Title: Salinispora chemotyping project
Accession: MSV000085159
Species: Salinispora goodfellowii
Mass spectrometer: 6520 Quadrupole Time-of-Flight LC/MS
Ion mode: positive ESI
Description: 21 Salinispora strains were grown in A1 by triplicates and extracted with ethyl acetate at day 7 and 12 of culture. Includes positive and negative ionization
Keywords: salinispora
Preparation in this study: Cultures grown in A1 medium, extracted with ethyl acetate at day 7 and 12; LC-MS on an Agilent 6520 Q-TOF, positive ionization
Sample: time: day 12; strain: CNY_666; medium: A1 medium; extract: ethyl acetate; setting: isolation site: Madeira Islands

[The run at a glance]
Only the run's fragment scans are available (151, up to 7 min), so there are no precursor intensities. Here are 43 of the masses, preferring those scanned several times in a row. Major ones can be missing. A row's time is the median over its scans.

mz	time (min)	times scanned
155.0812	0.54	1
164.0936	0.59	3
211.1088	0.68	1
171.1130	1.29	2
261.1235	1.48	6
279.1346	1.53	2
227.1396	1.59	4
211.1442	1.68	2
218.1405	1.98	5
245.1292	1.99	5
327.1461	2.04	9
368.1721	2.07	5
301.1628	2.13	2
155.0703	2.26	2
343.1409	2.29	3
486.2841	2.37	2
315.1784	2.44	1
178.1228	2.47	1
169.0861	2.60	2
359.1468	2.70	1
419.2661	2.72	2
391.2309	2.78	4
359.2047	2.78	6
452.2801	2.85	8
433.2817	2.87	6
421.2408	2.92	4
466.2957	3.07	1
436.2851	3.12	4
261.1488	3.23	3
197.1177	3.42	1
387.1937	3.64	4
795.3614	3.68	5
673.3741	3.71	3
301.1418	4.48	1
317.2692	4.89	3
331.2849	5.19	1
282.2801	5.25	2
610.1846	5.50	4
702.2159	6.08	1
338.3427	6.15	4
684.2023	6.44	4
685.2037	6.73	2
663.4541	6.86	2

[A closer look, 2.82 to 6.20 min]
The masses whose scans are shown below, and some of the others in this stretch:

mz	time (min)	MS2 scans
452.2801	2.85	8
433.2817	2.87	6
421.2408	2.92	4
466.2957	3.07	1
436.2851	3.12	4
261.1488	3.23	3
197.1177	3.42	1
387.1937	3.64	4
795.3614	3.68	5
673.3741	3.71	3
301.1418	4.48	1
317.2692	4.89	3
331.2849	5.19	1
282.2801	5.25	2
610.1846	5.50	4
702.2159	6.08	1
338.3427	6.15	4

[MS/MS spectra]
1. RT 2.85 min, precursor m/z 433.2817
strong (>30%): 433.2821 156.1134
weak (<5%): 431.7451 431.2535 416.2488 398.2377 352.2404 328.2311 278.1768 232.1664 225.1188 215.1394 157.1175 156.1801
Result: Ion formula probably C23H37N4O4+. A better scan would help confirm this.
Peak assignments:
156.1134 = C7H14N3O+
215.1394 = C10H19N2O3+
352.2404 = C22H30N3O+
433.2821 = C23H37N4O4+ precursor

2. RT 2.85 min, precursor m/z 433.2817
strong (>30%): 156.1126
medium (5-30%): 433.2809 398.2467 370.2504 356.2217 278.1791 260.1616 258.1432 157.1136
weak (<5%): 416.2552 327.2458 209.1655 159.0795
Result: Ion formula probably C23H37N4O4+.
Peak assignments:
156.1126 = C7H14N3O+
258.1432 = C11H20N3O4+
260.1616 = C11H22N3O4+
356.2217 = C22H30NO3+ loss of CH7N3O
370.2504 = C22H32N3O2+ loss of CH5NO2
433.2809 = C23H37N4O4+ precursor

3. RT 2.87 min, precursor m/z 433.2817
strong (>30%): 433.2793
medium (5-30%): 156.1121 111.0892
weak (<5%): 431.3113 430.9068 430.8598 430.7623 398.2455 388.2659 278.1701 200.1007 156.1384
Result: Ion formula probably C23H37N4O4+. A better scan would help confirm this.
Peak assignments:
156.1121 = C7H14N3O+
156.1384 = C9H18NO+
398.2455 = C23H32N3O3+ loss of H2O + NH3
433.2793 = C23H37N4O4+ precursor

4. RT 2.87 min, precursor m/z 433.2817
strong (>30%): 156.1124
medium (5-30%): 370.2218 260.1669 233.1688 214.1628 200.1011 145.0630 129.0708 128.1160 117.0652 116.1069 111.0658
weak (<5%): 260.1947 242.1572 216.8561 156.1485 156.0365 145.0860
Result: Ion formula probably C23H37N4O4+. A better scan would help confirm this.
Peak assignments:
111.0658 = C4H7N4+
116.1069 = C6H14NO+
117.0652 = C4H9N2O2+
129.0708 = C10H9+
145.0630 = C8H7N3+•
156.1124 = C7H14N3O+
200.1011 = C8H14N3O3+
260.1947 = C12H26N3O3+
370.2218 = C22H30N2O3+•

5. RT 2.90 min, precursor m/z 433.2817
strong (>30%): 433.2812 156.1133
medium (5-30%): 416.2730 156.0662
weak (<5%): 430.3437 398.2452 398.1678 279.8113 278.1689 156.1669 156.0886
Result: Ion formula probably C23H37N4O4+. A better scan would help confirm this.
Peak assignments:
156.0662 = C7H10NO3+
156.1133 = C7H14N3O+
433.2812 = C23H37N4O4+ precursor

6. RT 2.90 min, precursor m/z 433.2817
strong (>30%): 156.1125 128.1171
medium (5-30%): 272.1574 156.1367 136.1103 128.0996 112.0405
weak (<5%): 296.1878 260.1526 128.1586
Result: Ion formula probably C23H37N4O4+. A better scan would help confirm this.
Peak assignments:
128.1171 = C6H14N3+
156.1125 = C7H14N3O+
272.1574 = C21H20+•

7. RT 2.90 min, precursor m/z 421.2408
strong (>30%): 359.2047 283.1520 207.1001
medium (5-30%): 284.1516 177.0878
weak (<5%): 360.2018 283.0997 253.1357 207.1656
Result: Likely COCOCN(COC)c1nc(N(COC)COC)nc(N(COC)COC)n1 (C16H32N6O7, [M+H]+). Likely class: Organonitrogen compounds.
Peak assignments:
359.2047 = C14H27N6O5+ loss of C2H6O2
Chance of each structure for C16H32N6O7 [M+H]+:
COCOCN(COC)c1nc(N(COC)COC)nc(N(COC)COC)n1 0.74
something else 0.26

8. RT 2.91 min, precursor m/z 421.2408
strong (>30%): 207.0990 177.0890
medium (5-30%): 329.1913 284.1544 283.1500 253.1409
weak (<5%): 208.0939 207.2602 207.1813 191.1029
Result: Likely COCOCN(COC)c1nc(N(COC)COC)nc(N(COC)COC)n1 (C16H32N6O7, [M+H]+). Likely class: Organonitrogen compounds.
Peak assignments:
177.0890 = C7H9N6+
207.0990 = C8H11N6O+
283.1500 = C10H23N2O7+
329.1913 = C13H25N6O4+ loss of C3H8O3
Chance of each structure for C16H32N6O7 [M+H]+:
COCOCN(COC)c1nc(N(COC)COC)nc(N(COC)COC)n1 0.75
something else 0.25

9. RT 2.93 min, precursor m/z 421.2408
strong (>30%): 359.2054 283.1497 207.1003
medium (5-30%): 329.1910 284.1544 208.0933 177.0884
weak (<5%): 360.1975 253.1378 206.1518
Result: Likely COCOCN(COC)c1nc(N(COC)COC)nc(N(COC)COC)n1 (C16H32N6O7, [M+H]+). Likely class: Organonitrogen compounds.
Peak assignments:
177.0884 = C7H9N6+
207.1003 = C12H15O3+
208.0933 = C6H14N3O5+
283.1497 = C10H23N2O7+
329.1910 = C13H25N6O4+ loss of C3H8O3
359.2054 = C14H27N6O5+ loss of C2H6O2
Chance of each structure for C16H32N6O7 [M+H]+:
COCOCN(COC)c1nc(N(COC)COC)nc(N(COC)COC)n1 0.74
something else 0.26

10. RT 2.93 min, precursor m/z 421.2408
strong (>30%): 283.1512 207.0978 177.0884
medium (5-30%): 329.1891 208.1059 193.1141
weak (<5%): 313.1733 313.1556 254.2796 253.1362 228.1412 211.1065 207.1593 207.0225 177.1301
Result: Likely COCOCN(COC)c1nc(N(COC)COC)nc(N(COC)COC)n1 (C16H32N6O7, [M+H]+). Likely class: Organonitrogen compounds.
Peak assignments:
177.0884 = C7H9N6+
283.1512 = C10H23N2O7+
Chance of each structure for C16H32N6O7 [M+H]+:
COCOCN(COC)c1nc(N(COC)COC)nc(N(COC)COC)n1 0.75
something else 0.25

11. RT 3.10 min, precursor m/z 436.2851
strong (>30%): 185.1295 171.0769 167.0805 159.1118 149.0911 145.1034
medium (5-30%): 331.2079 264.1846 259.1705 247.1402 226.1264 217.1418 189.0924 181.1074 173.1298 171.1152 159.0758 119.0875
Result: Ion formula probably C28H38NO3+. A better scan would help confirm this. Some main peaks are unassigned, so the spectrum may be mixed.

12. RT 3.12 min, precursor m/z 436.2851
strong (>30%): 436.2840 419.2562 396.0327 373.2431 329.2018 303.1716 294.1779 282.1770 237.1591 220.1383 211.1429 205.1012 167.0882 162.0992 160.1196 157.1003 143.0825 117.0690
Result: Ion formula probably C28H38NO3+. A better scan would help confirm this. Some main peaks are unassigned, so the spectrum may be mixed.

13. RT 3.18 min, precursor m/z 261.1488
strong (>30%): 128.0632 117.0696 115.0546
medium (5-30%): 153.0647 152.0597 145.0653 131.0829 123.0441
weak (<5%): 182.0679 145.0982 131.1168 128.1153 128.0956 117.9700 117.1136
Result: C16H21O3+; most likely C16H20O3 as [M+H]+. No structure assigned.
Peak assignments:
115.0546 = C9H7+
117.0696 = C9H9+
123.0441 = C7H7O2+
145.0653 = C10H9O+
Chance of each structure for C16H20O3 [M+H]+:
C=CC(c1ccccc1)C1CC(O)C(OC)CC1=O 0.13
propan-2-yl (E)-2-acetyl-5-phenylpent-4-enoate, CC(=O)C(CC=Cc1ccccc1)C(=O)OC(C)C 0.05
something else 0.82

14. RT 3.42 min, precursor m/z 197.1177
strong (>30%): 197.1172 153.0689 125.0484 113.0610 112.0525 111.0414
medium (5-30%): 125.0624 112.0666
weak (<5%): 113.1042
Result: Ion formula probably C11H17O3+.

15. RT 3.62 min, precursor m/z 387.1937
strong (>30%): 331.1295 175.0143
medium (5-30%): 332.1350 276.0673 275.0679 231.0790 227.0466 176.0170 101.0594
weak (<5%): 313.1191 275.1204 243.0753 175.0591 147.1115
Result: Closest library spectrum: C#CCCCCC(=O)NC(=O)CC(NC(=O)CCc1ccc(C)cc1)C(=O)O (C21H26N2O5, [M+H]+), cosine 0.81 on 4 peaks; too weak to name it. Neutral losses: C4H8 to 331.1295.

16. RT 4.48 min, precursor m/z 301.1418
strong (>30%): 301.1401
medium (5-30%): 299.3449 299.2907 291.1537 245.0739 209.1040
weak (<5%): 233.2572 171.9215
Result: Ion formula probably C16H22NaO4+. A better scan would help confirm this.

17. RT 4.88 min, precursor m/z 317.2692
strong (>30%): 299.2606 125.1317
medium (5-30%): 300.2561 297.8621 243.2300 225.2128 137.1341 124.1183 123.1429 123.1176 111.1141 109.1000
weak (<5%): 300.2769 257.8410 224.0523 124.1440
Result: Composition C18H37O4+; not identified further. A better scan would help confirm this.

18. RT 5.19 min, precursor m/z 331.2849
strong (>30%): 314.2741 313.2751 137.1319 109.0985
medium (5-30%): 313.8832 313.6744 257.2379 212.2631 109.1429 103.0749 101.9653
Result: Composition C19H39O4+; not identified further. Some main peaks are unassigned, so the spectrum may be mixed.

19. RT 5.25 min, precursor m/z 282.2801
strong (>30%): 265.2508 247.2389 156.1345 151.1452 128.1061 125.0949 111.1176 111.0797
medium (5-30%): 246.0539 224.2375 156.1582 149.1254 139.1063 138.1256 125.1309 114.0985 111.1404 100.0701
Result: C18H36NO+; most likely C18H35NO as [M+H]+. No structure assigned.
Peak assignments:
111.0797 = C7H11O+
111.1176 = C8H15+
125.0949 = C8H13O+
128.1061 = C7H14NO+
224.2375 = C15H30N+ loss of C3H6O
265.2508 = C18H33O+ loss of NH3

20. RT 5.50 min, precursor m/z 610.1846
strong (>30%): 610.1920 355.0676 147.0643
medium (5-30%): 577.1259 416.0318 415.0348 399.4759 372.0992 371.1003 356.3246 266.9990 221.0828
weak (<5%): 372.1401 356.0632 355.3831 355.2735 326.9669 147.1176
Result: Likely siloxane background ion. A better scan would help confirm this.

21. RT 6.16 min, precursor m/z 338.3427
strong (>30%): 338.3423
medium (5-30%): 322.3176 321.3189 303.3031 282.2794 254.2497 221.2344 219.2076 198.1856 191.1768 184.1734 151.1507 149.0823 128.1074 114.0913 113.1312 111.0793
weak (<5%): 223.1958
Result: Composition C22H44NO+; not identified further.

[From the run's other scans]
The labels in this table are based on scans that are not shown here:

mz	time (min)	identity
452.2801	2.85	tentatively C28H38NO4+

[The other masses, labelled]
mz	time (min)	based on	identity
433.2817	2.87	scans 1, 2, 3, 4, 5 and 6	tentatively C23H37N4O4+
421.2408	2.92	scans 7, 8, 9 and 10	likely COCOCN(COC)c1nc(N(COC)COC)nc(N(COC)COC)n1, C16H32N6O7 [M+H]+, usually a lab contaminant
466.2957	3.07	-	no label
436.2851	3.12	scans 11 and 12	tentatively C28H38NO3+ (the spectrum may be mixed)
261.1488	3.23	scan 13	probably C16H20O3 [M+H]+
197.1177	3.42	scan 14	tentatively C11H17O3+
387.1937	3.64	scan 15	no label
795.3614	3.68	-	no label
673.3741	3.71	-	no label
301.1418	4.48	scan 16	tentatively C16H22NaO4+
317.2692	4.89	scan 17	probably C18H37O4+
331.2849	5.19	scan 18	probably C19H39O4+ (the spectrum may be mixed)
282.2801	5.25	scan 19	probably C18H35NO [M+H]+
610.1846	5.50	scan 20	probably a siloxane background ion
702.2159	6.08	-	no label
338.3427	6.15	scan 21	probably C22H44NO+